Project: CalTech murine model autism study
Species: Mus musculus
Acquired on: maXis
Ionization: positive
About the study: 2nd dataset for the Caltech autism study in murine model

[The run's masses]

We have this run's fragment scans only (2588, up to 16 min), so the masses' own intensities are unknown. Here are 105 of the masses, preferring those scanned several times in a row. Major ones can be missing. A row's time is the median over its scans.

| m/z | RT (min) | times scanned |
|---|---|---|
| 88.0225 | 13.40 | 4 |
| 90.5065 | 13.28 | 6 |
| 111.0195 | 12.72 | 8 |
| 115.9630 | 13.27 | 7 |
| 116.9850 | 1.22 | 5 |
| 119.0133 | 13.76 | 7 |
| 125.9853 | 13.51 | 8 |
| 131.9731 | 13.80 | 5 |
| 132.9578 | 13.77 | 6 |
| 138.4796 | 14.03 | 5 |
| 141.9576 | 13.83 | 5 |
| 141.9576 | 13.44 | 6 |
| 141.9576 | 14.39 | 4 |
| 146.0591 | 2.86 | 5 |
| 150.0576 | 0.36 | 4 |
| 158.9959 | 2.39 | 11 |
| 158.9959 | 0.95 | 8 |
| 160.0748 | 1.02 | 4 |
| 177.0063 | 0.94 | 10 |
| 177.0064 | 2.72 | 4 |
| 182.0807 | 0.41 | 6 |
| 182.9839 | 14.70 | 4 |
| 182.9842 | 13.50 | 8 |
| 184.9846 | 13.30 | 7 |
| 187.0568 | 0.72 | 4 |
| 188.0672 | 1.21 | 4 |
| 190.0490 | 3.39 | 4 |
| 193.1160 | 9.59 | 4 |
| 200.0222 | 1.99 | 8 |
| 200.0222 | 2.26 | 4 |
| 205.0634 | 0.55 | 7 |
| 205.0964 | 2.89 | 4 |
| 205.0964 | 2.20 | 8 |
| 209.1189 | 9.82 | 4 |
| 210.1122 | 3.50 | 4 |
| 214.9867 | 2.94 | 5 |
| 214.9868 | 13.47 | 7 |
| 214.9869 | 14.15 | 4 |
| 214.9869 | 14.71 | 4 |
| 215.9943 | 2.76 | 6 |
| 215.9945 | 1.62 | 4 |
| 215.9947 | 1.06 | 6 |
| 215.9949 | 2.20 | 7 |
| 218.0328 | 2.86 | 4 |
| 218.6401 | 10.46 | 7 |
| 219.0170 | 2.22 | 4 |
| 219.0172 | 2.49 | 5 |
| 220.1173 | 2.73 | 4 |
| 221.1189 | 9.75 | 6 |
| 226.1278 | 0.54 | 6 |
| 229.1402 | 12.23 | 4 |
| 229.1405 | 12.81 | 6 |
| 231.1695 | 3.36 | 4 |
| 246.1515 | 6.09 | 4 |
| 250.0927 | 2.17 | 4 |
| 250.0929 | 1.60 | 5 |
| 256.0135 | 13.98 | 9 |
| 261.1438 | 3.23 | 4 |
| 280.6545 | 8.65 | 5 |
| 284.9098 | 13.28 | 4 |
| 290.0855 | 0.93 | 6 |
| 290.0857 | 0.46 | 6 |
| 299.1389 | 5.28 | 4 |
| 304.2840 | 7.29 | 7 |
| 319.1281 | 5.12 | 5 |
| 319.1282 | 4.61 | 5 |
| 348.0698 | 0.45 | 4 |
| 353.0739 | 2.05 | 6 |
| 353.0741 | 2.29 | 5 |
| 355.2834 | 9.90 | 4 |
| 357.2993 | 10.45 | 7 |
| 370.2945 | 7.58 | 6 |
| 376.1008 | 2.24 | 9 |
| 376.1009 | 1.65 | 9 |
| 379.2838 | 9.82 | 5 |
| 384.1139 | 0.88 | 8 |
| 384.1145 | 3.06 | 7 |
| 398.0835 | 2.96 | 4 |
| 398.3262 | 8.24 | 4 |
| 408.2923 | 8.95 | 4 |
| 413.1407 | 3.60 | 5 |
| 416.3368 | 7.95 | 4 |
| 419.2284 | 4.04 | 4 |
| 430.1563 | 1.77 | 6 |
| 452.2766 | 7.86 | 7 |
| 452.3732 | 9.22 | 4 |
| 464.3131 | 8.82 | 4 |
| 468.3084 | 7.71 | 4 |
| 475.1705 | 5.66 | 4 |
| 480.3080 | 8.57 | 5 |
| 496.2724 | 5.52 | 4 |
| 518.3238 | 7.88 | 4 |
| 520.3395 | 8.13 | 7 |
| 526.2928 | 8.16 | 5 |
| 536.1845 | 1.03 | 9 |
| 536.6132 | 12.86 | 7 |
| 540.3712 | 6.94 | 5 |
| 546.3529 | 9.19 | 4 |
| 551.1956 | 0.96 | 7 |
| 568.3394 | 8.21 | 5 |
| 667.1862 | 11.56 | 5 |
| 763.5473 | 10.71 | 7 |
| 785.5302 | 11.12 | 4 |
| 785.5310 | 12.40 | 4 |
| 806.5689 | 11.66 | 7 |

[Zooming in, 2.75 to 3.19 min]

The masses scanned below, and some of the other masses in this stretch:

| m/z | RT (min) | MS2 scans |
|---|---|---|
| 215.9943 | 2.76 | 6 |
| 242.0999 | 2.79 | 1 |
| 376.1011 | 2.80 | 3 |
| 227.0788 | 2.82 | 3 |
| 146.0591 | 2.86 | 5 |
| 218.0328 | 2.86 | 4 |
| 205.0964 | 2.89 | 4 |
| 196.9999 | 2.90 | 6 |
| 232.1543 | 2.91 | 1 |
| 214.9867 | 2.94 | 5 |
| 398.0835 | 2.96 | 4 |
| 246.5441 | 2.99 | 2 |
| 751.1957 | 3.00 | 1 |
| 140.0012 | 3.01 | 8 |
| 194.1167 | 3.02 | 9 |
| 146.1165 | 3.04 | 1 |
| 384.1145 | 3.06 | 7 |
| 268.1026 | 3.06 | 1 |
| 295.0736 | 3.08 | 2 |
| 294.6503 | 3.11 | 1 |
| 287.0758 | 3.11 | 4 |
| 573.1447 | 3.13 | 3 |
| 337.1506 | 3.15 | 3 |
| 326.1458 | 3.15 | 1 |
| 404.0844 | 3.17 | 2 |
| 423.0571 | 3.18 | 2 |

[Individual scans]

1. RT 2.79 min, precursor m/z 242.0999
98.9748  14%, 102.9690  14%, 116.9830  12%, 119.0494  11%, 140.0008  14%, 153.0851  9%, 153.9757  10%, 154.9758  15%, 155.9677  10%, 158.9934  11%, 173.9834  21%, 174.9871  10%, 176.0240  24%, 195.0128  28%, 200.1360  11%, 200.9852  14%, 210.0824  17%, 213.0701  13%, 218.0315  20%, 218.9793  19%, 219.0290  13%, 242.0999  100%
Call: Composition C9H17NNaO5+; not identified further. This ion alone may not settle the call. Much of the strong signal is not assigned to this ion.

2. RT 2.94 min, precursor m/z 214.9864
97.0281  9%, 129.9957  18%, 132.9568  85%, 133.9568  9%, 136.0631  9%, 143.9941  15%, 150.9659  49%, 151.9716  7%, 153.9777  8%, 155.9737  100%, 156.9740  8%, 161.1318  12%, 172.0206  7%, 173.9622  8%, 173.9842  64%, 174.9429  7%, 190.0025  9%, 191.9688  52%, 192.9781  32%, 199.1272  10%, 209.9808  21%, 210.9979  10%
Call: Reads as inorganic or metal-containing ion. Estimated probability 0.80.

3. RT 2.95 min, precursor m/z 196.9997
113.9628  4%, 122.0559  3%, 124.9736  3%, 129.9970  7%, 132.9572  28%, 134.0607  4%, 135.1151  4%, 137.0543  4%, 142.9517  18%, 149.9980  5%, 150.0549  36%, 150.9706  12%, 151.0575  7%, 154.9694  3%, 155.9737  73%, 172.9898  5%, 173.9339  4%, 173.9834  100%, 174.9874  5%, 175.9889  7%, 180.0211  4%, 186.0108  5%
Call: Reads as inorganic or metal-containing ion. Estimated probability 0.80.

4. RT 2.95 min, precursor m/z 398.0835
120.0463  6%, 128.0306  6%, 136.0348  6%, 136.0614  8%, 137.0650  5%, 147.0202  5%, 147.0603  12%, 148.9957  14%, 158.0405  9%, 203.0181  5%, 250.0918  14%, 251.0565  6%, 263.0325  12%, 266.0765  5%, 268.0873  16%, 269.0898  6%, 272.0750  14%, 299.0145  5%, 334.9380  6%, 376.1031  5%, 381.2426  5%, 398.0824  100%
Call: Likely formula C12H18N5O7P ([M+Na]+, ion C12H18N5NaO7P+). A better scan would help confirm this. Estimated probability 0.73.
Possible structures for C12H18N5O7P [M+Na]+ (probability): CCOP(=O)(O)OCC1OC(n2cnc3c(N)ncnc32)C(O)C1O, p=29%; COP(=O)(OC)OCC1OC(n2cnc3c(N)ncnc32)C(O)C1O, p=16%; CCOC1C(O)C(COP(=O)(O)O)OC1n1cnc2c(N)ncnc21, p=6%; N(6),N(6)-dimethyl-AMP, CN(C)c1ncnc2c1ncn2C1OC(COP(=O)(O)O)C(O)C1O, p=4%; Nc1ncnc2c1ncn2C1OC(COCCP(=O)(O)O)C(O)C1O, p=4%; not listed, p=41%
Assigned peaks: 398.0824 precursor; 251.0565 C11H12N2O3P+ (CH6N3NaO4 lost); 136.0614 C5H6N5+; 128.0306 C3H7NNaO3+

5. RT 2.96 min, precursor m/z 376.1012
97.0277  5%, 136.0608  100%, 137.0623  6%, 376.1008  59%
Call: Likely formula C12H18N5O7P ([M+H]+, ion C12H19N5O7P+). Estimated probability 0.97.
Possible structures for C12H18N5O7P [M+H]+ (probability): CCOP(=O)(O)OCC1OC(n2cnc3c(N)ncnc32)C(O)C1O, p=26%; not listed, p=74%
Assigned peaks: 376.1008 precursor; 136.0608 C5H6N5+; 97.0277 C5H5O2+

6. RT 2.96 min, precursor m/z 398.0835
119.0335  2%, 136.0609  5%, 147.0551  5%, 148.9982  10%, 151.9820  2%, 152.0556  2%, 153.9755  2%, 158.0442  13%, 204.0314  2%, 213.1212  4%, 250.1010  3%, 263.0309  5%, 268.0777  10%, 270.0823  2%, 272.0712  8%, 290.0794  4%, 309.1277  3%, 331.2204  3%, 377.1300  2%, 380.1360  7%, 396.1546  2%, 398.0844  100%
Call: Fragments with one fitting formula: 158.0442 C6H8NO4+, 136.0609 C5H6N5+. Commonly read as 136.0609 (protonated adenine), though other structures fit.

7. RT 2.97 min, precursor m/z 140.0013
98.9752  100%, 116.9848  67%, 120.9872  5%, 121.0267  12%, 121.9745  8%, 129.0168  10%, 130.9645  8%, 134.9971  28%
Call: Reads as inorganic or metal-containing ion. Estimated probability 0.80.

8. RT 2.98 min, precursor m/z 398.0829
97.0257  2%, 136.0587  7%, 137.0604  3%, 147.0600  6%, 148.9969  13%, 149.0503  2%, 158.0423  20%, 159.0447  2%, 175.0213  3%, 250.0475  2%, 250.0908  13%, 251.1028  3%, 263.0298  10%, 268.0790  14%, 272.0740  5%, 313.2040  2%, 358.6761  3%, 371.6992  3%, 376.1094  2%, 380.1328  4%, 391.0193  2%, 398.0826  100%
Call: Likely formula C12H18N5O7P ([M+Na]+, ion C12H18N5NaO7P+). Estimated probability 0.78.
Assigned peaks: 398.0826 precursor; 175.0213 C5H4N4NaO2+; 97.0257 C3H6NaO2+

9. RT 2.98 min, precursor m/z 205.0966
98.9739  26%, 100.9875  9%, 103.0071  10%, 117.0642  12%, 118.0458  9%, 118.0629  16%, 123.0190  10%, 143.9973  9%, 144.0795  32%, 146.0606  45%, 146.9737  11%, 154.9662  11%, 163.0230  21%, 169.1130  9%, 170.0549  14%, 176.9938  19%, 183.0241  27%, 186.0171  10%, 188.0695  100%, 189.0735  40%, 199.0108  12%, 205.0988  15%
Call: Likely formula C11H12N2O2 ([M+H]+, ion C11H13N2O2+).

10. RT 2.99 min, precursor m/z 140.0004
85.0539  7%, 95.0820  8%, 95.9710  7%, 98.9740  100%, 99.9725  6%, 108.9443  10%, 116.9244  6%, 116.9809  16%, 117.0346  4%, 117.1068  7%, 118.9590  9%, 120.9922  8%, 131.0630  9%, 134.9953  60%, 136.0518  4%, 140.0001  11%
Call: Reads as inorganic or metal-containing ion. Estimated probability 0.80.

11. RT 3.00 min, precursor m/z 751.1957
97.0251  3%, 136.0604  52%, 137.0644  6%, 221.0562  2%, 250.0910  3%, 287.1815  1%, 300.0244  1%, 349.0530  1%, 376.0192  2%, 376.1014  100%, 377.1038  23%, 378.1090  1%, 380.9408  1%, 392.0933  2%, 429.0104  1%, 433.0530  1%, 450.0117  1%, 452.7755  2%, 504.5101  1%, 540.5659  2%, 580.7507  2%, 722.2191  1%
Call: Elutes with scan 4, and together they fit one molecule, C12H18N5O7P, as [M+Na]+ there and [2M+H]+ here. That would make the ion C24H37N10O14P2+.

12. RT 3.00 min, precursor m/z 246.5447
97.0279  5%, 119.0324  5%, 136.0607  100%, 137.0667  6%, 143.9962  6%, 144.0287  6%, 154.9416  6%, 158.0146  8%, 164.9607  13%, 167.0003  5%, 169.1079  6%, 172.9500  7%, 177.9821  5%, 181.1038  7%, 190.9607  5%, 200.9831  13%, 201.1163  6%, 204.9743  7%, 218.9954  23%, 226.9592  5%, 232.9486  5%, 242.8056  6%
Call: Unknown.

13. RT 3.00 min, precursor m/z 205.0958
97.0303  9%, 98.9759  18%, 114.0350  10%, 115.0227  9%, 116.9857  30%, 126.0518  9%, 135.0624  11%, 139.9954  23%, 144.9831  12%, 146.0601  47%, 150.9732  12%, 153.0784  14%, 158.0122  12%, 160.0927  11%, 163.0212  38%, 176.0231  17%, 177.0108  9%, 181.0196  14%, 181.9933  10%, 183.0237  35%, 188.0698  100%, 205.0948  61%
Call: Tentative composition C11H13N2O2+. A better scan would help confirm this.

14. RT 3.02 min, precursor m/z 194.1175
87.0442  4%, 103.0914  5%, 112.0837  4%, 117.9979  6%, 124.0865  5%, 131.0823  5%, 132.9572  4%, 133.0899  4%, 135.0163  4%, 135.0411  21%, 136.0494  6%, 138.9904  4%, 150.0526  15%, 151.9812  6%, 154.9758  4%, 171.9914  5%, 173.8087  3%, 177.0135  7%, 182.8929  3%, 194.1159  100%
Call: Tentative composition C11H16NO2+. A better scan would help confirm this.

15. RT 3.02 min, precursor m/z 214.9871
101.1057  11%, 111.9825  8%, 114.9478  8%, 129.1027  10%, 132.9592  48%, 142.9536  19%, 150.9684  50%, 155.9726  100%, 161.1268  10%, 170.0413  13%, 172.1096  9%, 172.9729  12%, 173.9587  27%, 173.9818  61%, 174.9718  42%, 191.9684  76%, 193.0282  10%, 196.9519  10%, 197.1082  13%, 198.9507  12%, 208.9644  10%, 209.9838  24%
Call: Reads as inorganic or metal-containing ion. Estimated probability 0.80.

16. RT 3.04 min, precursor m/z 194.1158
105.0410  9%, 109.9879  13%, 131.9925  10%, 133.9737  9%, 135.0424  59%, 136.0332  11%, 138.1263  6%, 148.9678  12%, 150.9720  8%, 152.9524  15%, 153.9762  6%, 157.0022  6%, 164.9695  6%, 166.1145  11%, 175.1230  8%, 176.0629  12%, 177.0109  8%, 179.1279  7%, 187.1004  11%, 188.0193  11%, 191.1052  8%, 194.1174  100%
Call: Mass differences fit C3H9N to 135.0424. Fragments with one fitting formula: 138.1263 C9H16N+.

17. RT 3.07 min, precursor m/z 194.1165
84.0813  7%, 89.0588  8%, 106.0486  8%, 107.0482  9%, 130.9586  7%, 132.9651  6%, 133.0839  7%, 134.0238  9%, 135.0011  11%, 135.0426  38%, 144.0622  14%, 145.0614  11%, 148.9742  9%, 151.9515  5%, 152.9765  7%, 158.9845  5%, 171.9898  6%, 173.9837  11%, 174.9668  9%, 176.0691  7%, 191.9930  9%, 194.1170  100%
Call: Tentative composition C11H16NO2+. A better scan would help confirm this.

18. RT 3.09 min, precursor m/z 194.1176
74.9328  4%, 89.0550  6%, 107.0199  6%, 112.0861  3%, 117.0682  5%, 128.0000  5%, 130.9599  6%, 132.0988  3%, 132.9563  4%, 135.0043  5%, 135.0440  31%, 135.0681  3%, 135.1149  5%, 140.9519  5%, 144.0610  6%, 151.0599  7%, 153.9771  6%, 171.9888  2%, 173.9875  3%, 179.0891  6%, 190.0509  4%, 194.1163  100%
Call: Tentative composition C11H16NO2+. A better scan would help confirm this.

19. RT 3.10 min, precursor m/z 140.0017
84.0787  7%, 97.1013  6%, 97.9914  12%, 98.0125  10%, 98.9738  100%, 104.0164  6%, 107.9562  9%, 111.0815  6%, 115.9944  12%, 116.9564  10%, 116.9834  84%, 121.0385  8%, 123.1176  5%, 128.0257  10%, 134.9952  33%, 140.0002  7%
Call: Reads as inorganic or metal-containing ion. A better scan would help confirm this. Estimated probability 0.78.

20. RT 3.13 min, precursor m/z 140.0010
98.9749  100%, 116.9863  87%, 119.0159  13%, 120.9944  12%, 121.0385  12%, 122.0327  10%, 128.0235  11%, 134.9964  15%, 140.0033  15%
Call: Reads as inorganic or metal-containing ion. Estimated probability 0.80.

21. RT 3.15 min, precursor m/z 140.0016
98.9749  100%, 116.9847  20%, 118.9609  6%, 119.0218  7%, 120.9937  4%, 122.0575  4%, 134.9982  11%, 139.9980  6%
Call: Reads as inorganic or metal-containing ion. Estimated probability 0.80.

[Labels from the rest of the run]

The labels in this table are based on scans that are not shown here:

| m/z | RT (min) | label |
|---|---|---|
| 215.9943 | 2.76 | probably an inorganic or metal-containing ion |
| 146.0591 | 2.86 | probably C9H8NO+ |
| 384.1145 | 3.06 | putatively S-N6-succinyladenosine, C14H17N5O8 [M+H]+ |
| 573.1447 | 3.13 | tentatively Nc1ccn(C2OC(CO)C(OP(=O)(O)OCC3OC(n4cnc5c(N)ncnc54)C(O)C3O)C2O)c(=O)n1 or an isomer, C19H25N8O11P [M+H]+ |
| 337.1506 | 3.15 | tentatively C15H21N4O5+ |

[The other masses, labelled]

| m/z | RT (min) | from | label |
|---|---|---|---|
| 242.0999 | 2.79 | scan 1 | probably C9H17NNaO5+ (the spectrum may be mixed) |
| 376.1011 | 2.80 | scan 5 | probably C12H18N5O7P [M+H]+ |
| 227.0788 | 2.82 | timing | probably [M+Na]+ of the molecule that gives 205.0964 (C11H12N2O2) |
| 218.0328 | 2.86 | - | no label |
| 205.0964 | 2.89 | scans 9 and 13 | probably C11H12N2O2 [M+H]+ |
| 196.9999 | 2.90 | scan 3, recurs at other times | probably an inorganic or metal-containing ion (perhaps background, or a peak's tail) |
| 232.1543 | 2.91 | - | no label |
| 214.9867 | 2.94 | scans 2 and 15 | probably an inorganic or metal-containing ion |
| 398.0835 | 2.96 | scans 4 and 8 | probably C12H18N5O7P [M+Na]+ |
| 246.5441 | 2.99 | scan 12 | no label |
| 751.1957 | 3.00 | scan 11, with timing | probably [2M+H]+ of the molecule that gives 398.0835 (C12H18N5O7P) |
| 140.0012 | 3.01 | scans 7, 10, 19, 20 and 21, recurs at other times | probably an inorganic or metal-containing ion (perhaps background, or a peak's tail) |
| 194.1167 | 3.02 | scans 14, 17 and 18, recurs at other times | tentatively C11H16NO2+ (perhaps background, or a peak's tail) |
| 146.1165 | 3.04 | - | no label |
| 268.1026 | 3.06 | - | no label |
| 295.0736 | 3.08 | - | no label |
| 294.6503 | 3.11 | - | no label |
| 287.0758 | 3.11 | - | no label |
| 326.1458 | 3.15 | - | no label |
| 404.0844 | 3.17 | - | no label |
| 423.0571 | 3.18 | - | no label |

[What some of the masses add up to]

- At 2.89 min, 2 masses probably come from one molecule, C11H12N2O2: 205.0964 [M+H]+ and 227.0788 [M+Na]+.
- At 2.96 min, 2 masses probably come from one molecule, C12H18N5O7P: 398.0835 [M+Na]+ and 751.1957 [2M+H]+.